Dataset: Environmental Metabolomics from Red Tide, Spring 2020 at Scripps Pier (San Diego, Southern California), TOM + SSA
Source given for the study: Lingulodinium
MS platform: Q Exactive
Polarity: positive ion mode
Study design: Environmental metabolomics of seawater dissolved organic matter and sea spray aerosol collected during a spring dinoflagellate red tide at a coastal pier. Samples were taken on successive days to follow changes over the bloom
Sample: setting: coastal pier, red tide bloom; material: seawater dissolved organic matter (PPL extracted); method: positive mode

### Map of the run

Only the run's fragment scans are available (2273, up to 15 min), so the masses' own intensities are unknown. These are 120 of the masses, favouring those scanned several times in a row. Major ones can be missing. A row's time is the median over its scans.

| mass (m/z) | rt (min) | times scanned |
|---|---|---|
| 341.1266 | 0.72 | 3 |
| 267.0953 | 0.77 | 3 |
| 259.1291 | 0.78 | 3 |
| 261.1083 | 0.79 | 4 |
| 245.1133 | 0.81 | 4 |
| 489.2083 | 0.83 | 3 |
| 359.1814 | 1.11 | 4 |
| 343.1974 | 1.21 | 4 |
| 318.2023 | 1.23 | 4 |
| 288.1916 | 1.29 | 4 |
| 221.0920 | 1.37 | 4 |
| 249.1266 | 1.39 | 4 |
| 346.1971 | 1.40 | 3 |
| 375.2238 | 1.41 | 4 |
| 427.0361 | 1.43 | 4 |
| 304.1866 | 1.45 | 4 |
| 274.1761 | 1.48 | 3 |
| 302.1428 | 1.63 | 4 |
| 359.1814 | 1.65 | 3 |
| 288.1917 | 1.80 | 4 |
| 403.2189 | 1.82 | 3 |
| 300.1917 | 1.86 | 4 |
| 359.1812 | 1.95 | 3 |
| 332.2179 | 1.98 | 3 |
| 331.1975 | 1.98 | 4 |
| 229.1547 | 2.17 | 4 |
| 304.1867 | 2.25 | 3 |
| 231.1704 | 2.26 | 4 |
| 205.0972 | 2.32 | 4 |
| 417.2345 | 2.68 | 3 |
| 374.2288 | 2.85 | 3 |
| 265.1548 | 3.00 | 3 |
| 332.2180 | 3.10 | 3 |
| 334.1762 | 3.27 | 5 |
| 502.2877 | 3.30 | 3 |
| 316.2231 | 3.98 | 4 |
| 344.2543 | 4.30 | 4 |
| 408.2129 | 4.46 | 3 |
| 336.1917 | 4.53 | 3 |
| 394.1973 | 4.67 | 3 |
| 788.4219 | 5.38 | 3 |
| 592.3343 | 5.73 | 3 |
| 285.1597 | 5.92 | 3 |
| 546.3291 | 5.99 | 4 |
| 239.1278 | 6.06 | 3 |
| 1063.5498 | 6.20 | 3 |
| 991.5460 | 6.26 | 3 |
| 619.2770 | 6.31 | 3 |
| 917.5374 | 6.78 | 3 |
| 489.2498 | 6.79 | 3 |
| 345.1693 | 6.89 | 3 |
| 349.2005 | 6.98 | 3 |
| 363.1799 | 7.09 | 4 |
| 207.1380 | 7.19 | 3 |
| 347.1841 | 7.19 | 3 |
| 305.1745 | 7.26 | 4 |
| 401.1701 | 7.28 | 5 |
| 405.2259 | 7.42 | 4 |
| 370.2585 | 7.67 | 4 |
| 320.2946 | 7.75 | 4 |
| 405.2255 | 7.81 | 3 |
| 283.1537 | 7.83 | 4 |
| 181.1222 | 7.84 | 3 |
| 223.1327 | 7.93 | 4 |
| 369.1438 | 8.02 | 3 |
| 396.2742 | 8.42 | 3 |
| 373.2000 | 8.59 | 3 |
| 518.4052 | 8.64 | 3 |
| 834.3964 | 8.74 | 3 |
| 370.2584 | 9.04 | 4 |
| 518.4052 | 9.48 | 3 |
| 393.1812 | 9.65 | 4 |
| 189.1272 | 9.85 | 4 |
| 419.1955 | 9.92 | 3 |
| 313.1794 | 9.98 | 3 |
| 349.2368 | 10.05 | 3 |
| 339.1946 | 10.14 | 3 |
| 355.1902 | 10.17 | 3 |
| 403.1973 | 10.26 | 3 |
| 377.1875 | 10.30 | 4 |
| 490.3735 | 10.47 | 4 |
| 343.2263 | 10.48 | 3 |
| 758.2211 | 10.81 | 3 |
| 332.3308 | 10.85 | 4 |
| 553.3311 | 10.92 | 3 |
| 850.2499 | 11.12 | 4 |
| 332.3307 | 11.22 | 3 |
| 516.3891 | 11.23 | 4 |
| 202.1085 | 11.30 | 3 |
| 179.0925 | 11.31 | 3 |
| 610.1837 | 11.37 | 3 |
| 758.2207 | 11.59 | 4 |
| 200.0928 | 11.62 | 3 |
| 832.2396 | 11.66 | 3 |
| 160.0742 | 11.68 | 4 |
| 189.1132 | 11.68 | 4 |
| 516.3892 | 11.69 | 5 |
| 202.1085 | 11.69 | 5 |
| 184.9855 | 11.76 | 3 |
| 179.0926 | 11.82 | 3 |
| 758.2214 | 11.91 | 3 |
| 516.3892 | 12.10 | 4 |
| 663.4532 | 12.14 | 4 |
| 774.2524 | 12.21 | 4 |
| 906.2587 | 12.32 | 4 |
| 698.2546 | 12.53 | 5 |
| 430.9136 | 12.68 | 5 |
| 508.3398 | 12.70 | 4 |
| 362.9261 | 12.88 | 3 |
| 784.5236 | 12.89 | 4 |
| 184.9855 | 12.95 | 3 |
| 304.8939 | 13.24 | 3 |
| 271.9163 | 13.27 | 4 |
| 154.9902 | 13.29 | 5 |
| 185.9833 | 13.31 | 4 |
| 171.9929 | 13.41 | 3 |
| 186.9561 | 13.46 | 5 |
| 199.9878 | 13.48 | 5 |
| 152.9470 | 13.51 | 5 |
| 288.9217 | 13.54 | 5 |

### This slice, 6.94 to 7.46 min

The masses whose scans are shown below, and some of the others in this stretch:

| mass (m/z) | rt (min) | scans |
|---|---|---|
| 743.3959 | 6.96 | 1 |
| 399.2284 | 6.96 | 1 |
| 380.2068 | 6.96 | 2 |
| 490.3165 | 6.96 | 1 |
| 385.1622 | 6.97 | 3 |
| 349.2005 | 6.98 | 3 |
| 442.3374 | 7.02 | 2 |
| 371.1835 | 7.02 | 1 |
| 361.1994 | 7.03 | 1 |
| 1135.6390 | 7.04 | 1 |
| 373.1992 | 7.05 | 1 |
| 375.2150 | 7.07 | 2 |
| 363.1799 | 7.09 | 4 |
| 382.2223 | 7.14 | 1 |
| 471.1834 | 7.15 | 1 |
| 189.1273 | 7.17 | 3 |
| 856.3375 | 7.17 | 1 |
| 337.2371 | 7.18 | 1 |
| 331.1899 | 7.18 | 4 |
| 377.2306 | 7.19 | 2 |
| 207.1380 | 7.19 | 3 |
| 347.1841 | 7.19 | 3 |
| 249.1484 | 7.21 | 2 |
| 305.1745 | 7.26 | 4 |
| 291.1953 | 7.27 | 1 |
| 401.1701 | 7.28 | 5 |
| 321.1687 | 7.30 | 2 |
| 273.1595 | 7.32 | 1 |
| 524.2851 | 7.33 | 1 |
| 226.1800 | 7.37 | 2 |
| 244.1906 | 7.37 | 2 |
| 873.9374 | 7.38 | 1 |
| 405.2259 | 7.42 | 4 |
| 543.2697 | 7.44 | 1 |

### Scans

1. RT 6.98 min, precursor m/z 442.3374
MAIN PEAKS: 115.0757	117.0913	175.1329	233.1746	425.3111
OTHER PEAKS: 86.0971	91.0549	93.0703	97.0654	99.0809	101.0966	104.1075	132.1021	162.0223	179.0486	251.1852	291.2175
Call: Likely PPG (7), CC(O)COC(C)COC(C)COC(C)COC(C)COC(C)COC(C)CO (C21H44O8, [M+NH4]+).
Structure candidates for C21H44O8 [M+NH4]+, most likely first: 74% PPG (7), CC(O)COC(C)COC(C)COC(C)COC(C)COC(C)COC(C)CO; 4% CC(O)COCC(C)OCC(C)OCC(C)OCC(C)OCC(C)OCC(C)O; 22% not listed
Peaks: 115.0757 C6H11O2+; 117.0913 C6H13O2+; 175.1329 C9H19O3+; 233.1746 C12H25O4+; 251.1852 C12H27O5+; 425.3111 C21H45O8+ (loss of NH3)

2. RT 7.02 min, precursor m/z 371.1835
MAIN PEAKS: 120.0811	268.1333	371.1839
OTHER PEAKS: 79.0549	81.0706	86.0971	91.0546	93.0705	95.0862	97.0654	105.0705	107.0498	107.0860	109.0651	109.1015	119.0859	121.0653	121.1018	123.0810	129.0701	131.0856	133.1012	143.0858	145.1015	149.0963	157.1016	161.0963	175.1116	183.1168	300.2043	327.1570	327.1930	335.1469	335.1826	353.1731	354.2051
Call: Mass differences fit H2O to 353.1731. Small ions: 157.1016 C12H13+, 149.0963 C10H13O+, 145.1015 C11H13+, 143.0858 C11H11+, 133.1012 C10H13+, 131.0856 C10H11+, 129.0701 C10H9+, 123.0810 C8H11O+, 121.1018 C9H13+, 121.0653 C8H9O+, 119.0859 C9H11+, 109.1015 C8H13+, 109.0651 C7H9O+, 107.0860 C8H11+, 107.0498 C7H7O+, 105.0705 C8H9+, 97.0654 C6H9O+, 95.0862 C7H11+, 93.0705 C7H9+, 91.0546 C7H7+, 86.0971 C5H12N+, 81.0706 C6H9+, 79.0549 C6H7+.

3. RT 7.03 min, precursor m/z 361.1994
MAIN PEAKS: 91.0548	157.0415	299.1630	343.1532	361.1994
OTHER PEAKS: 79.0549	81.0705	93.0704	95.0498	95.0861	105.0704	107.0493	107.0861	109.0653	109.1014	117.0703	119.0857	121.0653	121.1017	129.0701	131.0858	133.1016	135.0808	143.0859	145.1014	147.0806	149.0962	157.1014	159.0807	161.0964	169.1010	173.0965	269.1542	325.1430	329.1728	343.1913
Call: Small ions: 169.1010 C13H13+, 157.1014 C12H13+, 149.0962 C10H13O+, 145.1014 C11H13+, 143.0859 C11H11+, 135.0808 C9H11O+, 133.1016 C10H13+, 131.0858 C10H11+, 129.0701 C10H9+, 121.1017 C9H13+, 121.0653 C8H9O+, 119.0857 C9H11+, 117.0703 C9H9+, 109.1014 C8H13+, 109.0653 C7H9O+, 107.0861 C8H11+, 107.0493 C7H7O+, 105.0704 C8H9+, 95.0861 C7H11+, 95.0498 C6H7O+, 93.0704 C7H9+, 91.0548 C7H7+, 81.0705 C6H9+, 79.0549 C6H7+.

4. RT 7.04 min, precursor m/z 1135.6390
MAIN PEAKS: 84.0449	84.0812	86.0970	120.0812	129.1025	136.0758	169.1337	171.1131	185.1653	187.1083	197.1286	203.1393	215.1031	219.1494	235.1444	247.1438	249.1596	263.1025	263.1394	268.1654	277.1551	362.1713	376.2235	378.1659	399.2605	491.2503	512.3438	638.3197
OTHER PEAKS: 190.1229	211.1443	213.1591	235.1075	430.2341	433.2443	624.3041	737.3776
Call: Small ions: 171.1131 C8H15N2O2+, 169.1337 C9H17N2O+, 136.0758 C8H10NO+, 86.0970 C5H12N+, 84.0812 C5H10N+, 84.0449 C4H6NO+.

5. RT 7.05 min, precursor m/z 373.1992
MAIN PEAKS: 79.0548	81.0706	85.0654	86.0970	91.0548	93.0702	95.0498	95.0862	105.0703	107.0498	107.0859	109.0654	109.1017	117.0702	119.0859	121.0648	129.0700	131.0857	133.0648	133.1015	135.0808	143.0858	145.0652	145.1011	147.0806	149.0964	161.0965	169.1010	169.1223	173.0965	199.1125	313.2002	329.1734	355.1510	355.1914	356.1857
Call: Small ions: 169.1223 C10H17O2+, 169.1010 C13H13+, 149.0964 C10H13O+, 145.1011 C11H13+, 143.0858 C11H11+, 135.0808 C9H11O+, 133.1015 C10H13+, 131.0857 C10H11+, 129.0700 C10H9+, 121.0648 C8H9O+, 119.0859 C9H11+, 117.0702 C9H9+, 109.1017 C8H13+, 109.0654 C7H9O+, 107.0859 C8H11+, 107.0498 C7H7O+, 105.0703 C8H9+, 95.0862 C7H11+, 95.0498 C6H7O+, 93.0702 C7H9+, 91.0548 C7H7+, 86.0970 C5H12N+, 85.0654 C5H9O+, 81.0706 C6H9+, 79.0548 C6H7+.

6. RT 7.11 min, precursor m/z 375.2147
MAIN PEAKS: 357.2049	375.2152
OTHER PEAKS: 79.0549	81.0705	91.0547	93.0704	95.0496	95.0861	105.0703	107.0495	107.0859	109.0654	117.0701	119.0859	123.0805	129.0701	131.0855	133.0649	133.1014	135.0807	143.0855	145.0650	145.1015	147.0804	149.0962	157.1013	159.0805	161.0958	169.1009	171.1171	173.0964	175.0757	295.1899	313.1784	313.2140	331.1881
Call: C20H32NaO5+; most likely C20H32O5 as [M+Na]+. No structure assigned. This scan alone may not settle the call.
Peaks: 79.0549 C6H7+; 81.0705 C6H9+; 91.0547 C7H7+; 93.0704 C7H9+; 95.0496 C6H7O+; 95.0861 C7H11+; 105.0703 C8H9+; 107.0495 C7H7O+; 107.0859 C8H11+; 109.0654 C7H9O+; 117.0701 C9H9+; 119.0859 C9H11+; 123.0805 C8H11O+; 129.0701 C10H9+; 131.0855 C10H11+; 133.0649 C9H9O+; 133.1014 C10H13+; 135.0807 C9H11O+; 143.0855 C11H11+; 145.0650 C10H9O+; 145.1015 C11H13+; 147.0804 C10H11O+; 149.0962 C10H13O+; 157.1013 C12H13+; 159.0805 C11H11O+; 161.0958 C11H13O+; 169.1009 C13H13+; 171.1171 C13H15+; 173.0964 C12H13O+; 175.0757 C11H11O2+; 295.1899 C17H27O4+ (loss of C3H5NaO); 313.1784 C18H26NaO3+ (loss of C2H6O2); 313.2140 C19H30NaO2+ (loss of CH2O3); 331.1881 C18H28NaO4+ (loss of C2H4O); 357.2049 C20H30NaO4+ (loss of H2O); 375.2152 C20H32NaO5+ precursor

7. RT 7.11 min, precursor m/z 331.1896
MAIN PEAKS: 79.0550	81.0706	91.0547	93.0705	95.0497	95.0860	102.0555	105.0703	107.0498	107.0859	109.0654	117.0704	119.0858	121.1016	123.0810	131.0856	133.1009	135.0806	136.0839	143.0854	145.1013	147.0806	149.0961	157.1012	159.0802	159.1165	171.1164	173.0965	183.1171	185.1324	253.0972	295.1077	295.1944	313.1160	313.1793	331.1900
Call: Ion formula C20H27O4+; adduct and structure open.
Peaks: 79.0550 C6H7+; 81.0706 C6H9+; 91.0547 C7H7+; 93.0705 C7H9+; 95.0497 C6H7O+; 95.0860 C7H11+; 105.0703 C8H9+; 107.0498 C7H7O+; 107.0859 C8H11+; 109.0654 C7H9O+; 117.0704 C9H9+; 119.0858 C9H11+; 121.1016 C9H13+; 123.0810 C8H11O+; 131.0856 C10H11+; 133.1009 C10H13+; 135.0806 C9H11O+; 143.0854 C11H11+; 145.1013 C11H13+; 147.0806 C10H11O+; 149.0961 C10H13O+; 157.1012 C12H13+; 159.0802 C11H11O+; 159.1165 C12H15+; 171.1164 C13H15+; 173.0965 C12H13O+; 183.1171 C14H15+; 185.1324 C14H17+; 313.1793 C20H25O3+ (loss of H2O); 331.1900 C20H27O4+ precursor

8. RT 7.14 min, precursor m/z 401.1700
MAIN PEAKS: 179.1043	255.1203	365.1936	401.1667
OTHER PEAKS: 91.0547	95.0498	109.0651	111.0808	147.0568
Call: Mass differences fit HCl to 365.1936. Small ions: 111.0808 C7H11O+.

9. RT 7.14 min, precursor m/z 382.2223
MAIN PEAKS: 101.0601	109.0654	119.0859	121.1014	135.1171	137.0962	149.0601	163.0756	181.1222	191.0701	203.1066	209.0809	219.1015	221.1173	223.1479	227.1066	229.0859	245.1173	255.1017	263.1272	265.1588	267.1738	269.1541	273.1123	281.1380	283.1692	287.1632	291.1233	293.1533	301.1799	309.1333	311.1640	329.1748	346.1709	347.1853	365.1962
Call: C20H32NO6+; most likely C20H28O6 as [M+NH4]+. No structure assigned.
Peaks: 101.0601 C5H9O2+; 109.0654 C7H9O+; 119.0859 C9H11+; 121.1014 C9H13+; 135.1171 C10H15+; 137.0962 C9H13O+; 149.0601 C9H9O2+; 163.0756 C10H11O2+; 181.1222 C11H17O2+; 191.0701 C11H11O3+; 203.1066 C13H15O2+; 209.0809 C11H13O4+; 219.1015 C13H15O3+; 221.1173 C13H17O3+; 223.1479 C17H19+; 265.1588 C19H21O+; 269.1541 C18H21O2+; 281.1380 C15H21O5+; 283.1692 C19H23O2+; 293.1533 C20H21O2+; 301.1799 C19H25O3+; 309.1333 C16H21O6+ (loss of C4H11N); 311.1640 C20H23O3+; 329.1748 C20H25O4+ (loss of 2 H2O + NH3); 347.1853 C20H27O5+ (loss of H2O + NH3); 365.1962 C20H29O6+ (loss of NH3)

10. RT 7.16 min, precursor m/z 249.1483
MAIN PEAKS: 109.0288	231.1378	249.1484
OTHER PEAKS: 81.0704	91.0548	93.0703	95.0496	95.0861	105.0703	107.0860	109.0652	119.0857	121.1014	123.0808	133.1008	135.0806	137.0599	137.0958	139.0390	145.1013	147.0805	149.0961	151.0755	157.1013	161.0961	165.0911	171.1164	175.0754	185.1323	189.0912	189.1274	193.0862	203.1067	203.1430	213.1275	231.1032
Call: Ion formula C15H21O3+; adduct and structure open.
Peaks: 81.0704 C6H9+; 91.0548 C7H7+; 93.0703 C7H9+; 95.0496 C6H7O+; 95.0861 C7H11+; 105.0703 C8H9+; 107.0860 C8H11+; 109.0288 C6H5O2+; 109.0652 C7H9O+; 119.0857 C9H11+; 121.1014 C9H13+; 123.0808 C8H11O+; 133.1008 C10H13+; 135.0806 C9H11O+; 137.0599 C8H9O2+; 137.0958 C9H13O+; 139.0390 C7H7O3+; 145.1013 C11H13+; 147.0805 C10H11O+; 149.0961 C10H13O+; 151.0755 C9H11O2+ (loss of C6H10O); 157.1013 C12H13+ (loss of C3H8O3); 161.0961 C11H13O+ (loss of C4H8O2); 165.0911 C10H13O2+ (loss of C5H8O); 171.1164 C13H15+ (loss of C2H6O3); 175.0754 C11H11O2+ (loss of C4H10O); 185.1323 C14H17+ (loss of CH2O2 + H2O); 189.0912 C12H13O2+ (loss of C3H8O); 189.1274 C13H17O+ (loss of C2H4O2); 193.0862 C11H13O3+ (loss of C4H8); 203.1067 C13H15O2+ (loss of C2H6O); 203.1430 C14H19O+ (loss of CH2O2); 213.1275 C15H17O+ (loss of 2 H2O); 231.1378 C15H19O2+ (loss of H2O); 249.1484 C15H21O3+ precursor

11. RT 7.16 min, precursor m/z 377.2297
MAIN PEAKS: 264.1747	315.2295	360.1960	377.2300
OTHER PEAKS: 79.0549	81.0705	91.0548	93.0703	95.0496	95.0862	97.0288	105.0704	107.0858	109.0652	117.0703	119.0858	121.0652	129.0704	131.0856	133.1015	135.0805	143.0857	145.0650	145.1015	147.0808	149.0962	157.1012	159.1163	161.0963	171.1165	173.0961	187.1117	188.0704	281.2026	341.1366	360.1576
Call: Ion formula probably C20H34NaO5+. This scan alone may not settle the call.

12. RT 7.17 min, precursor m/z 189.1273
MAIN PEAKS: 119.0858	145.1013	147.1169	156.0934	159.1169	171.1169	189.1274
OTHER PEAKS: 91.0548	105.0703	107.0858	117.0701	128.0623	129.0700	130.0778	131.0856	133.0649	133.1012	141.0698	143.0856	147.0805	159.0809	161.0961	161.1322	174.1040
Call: Ion formula C13H17O+; adduct and structure open.
Peaks: 91.0548 C7H7+ (loss of C6H10O); 105.0703 C8H9+ (loss of C5H8O); 117.0701 C9H9+ (loss of C4H8O); 119.0858 C9H11+ (loss of C4H6O); 129.0700 C10H9+ (loss of C3H8O); 131.0856 C10H11+ (loss of C3H6O); 133.0649 C9H9O+ (loss of C4H8); 133.1012 C10H13+ (loss of C3H4O); 143.0856 C11H11+ (loss of C2H6O); 145.1013 C11H13+ (loss of C2H4O); 147.0805 C10H11O+ (loss of C3H6); 147.1169 C11H15+ (loss of C2H2O); 156.0934 C12H12+•; 159.1169 C12H15+ (loss of CH2O); 161.0961 C11H13O+ (loss of C2H4); 161.1322 C12H17+ (loss of CO); 171.1169 C13H15+ (loss of H2O); 174.1040 C12H14O+•; 189.1274 C13H17O+ precursor

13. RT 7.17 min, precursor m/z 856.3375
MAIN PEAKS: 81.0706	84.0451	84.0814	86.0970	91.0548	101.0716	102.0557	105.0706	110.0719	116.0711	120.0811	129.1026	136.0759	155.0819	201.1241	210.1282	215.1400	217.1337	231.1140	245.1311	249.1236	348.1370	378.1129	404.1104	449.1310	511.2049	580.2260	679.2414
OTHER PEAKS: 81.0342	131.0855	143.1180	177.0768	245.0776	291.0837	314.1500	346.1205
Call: Small ions: 155.0819 C7H11N2O2+, 143.1180 C7H15N2O+, 136.0759 C8H10NO+, 131.0855 C10H11+, 116.0711 C5H10NO2+, 110.0719 C5H8N3+, 105.0706 C8H9+, 102.0557 C4H8NO2+, 101.0716 C4H9N2O+, 91.0548 C7H7+, 86.0970 C5H12N+, 84.0814 C5H10N+, 84.0451 C4H6NO+, 81.0342 C5H5O+.

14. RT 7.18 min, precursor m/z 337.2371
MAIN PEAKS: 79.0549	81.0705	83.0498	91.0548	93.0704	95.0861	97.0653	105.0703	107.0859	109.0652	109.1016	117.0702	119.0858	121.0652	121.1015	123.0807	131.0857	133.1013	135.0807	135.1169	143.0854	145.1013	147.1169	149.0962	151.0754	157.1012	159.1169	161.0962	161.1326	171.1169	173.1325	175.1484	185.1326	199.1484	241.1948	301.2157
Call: Ion formula C20H33O4+; adduct and structure open.
Peaks: 79.0549 C6H7+; 81.0705 C6H9+; 83.0498 C5H7O+; 91.0548 C7H7+; 93.0704 C7H9+; 95.0861 C7H11+; 97.0653 C6H9O+; 105.0703 C8H9+; 107.0859 C8H11+; 109.0652 C7H9O+; 109.1016 C8H13+; 117.0702 C9H9+; 119.0858 C9H11+; 121.0652 C8H9O+; 121.1015 C9H13+; 123.0807 C8H11O+; 131.0857 C10H11+; 133.1013 C10H13+; 135.0807 C9H11O+; 135.1169 C10H15+; 143.0854 C11H11+; 145.1013 C11H13+; 147.1169 C11H15+; 149.0962 C10H13O+; 151.0754 C9H11O2+; 157.1012 C12H13+; 159.1169 C12H15+; 161.0962 C11H13O+; 161.1326 C12H17+; 171.1169 C13H15+; 173.1325 C13H17+; 175.1484 C13H19+; 185.1326 C14H17+; 241.1948 C18H25+

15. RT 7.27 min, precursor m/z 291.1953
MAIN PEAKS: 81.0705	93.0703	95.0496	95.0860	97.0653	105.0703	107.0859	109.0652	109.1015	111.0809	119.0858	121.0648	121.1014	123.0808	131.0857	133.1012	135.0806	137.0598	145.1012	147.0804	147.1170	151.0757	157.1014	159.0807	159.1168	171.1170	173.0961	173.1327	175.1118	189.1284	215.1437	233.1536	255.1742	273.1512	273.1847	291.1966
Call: Ion formula C18H27O3+; adduct and structure open.
Peaks: 81.0705 C6H9+; 93.0703 C7H9+; 95.0496 C6H7O+; 95.0860 C7H11+; 97.0653 C6H9O+; 105.0703 C8H9+; 107.0859 C8H11+; 109.0652 C7H9O+; 109.1015 C8H13+; 111.0809 C7H11O+; 119.0858 C9H11+; 121.0648 C8H9O+; 121.1014 C9H13+; 123.0808 C8H11O+; 131.0857 C10H11+; 133.1012 C10H13+; 135.0806 C9H11O+; 137.0598 C8H9O2+; 145.1012 C11H13+; 147.0804 C10H11O+; 147.1170 C11H15+; 151.0757 C9H11O2+; 157.1014 C12H13+; 159.0807 C11H11O+; 159.1168 C12H15+; 171.1170 C13H15+; 173.0961 C12H13O+; 173.1327 C13H17+; 175.1118 C12H15O+; 189.1284 C13H17O+; 215.1437 C15H19O+ (loss of C3H8O2); 233.1536 C15H21O2+ (loss of C3H6O); 255.1742 C18H23O+ (loss of 2 H2O); 273.1847 C18H25O2+ (loss of H2O); 291.1966 C18H27O3+ precursor

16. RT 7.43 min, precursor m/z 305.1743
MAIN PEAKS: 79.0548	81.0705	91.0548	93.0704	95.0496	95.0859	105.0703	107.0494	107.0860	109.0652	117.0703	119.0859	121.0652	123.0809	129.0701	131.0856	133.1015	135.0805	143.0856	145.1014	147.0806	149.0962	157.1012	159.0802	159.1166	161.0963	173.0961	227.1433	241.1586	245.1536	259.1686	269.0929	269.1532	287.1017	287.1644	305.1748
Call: Ion formula C18H25O4+; adduct and structure open.
Peaks: 79.0548 C6H7+; 81.0705 C6H9+; 91.0548 C7H7+; 93.0704 C7H9+; 95.0496 C6H7O+; 95.0859 C7H11+; 105.0703 C8H9+; 107.0494 C7H7O+; 107.0860 C8H11+; 109.0652 C7H9O+; 117.0703 C9H9+; 119.0859 C9H11+; 121.0652 C8H9O+; 123.0809 C8H11O+; 129.0701 C10H9+; 131.0856 C10H11+; 133.1015 C10H13+; 135.0805 C9H11O+; 143.0856 C11H11+; 145.1014 C11H13+; 147.0806 C10H11O+; 149.0962 C10H13O+; 157.1012 C12H13+; 159.0802 C11H11O+; 159.1166 C12H15+; 161.0963 C11H13O+; 173.0961 C12H13O+; 227.1433 C16H19O+ (loss of C2H6O3); 241.1586 C17H21O+ (loss of CH2O2 + H2O); 245.1536 C16H21O2+ (loss of C2H4O2); 269.1532 C18H21O2+ (loss of 2 H2O); 287.1644 C18H23O3+ (loss of H2O); 305.1748 C18H25O4+ precursor

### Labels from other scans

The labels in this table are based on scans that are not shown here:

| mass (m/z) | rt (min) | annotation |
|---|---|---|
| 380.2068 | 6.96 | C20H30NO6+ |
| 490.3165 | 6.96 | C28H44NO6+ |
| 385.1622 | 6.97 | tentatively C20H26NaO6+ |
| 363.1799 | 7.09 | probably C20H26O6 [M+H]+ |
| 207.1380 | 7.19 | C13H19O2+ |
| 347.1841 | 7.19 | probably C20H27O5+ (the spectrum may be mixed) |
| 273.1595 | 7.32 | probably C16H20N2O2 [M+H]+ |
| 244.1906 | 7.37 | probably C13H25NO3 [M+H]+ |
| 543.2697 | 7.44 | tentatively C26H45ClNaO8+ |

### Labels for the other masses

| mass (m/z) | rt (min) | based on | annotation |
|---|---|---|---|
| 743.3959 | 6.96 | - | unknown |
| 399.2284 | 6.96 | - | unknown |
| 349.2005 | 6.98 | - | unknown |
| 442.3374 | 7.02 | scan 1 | likely PPG (7), C21H44O8 [M+NH4]+, usually a lab contaminant |
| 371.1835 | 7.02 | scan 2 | unknown |
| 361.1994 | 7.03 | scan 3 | unknown |
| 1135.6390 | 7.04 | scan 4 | unknown |
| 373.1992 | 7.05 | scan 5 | unknown |
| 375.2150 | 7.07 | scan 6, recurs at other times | probably C20H32O5 [M+Na]+ (perhaps background, or a peak's tail) |
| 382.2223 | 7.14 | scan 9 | probably C20H28O6 [M+NH4]+ |
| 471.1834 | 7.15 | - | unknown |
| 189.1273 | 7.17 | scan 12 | C13H17O+ |
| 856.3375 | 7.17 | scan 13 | unknown |
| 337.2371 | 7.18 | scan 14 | C20H33O4+ |
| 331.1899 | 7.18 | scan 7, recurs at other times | C20H27O4+ (perhaps background, or a peak's tail) |
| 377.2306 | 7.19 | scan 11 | tentatively C20H34NaO5+ |
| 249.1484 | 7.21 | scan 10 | C15H21O3+ |
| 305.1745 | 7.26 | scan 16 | C18H25O4+ |
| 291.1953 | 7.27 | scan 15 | C18H27O3+ |
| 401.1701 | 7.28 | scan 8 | unknown |
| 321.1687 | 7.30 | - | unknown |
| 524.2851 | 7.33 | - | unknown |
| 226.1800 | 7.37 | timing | probably [M+H-H2O]+ of the molecule that gives 244.1906 (C13H25NO3) |
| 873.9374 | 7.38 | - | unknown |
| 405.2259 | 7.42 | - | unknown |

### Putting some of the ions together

- At 7.37 min, 2 masses probably come from one molecule, C13H25NO3: 244.1906 [M+H]+ and 226.1800 [M+H-H2O]+.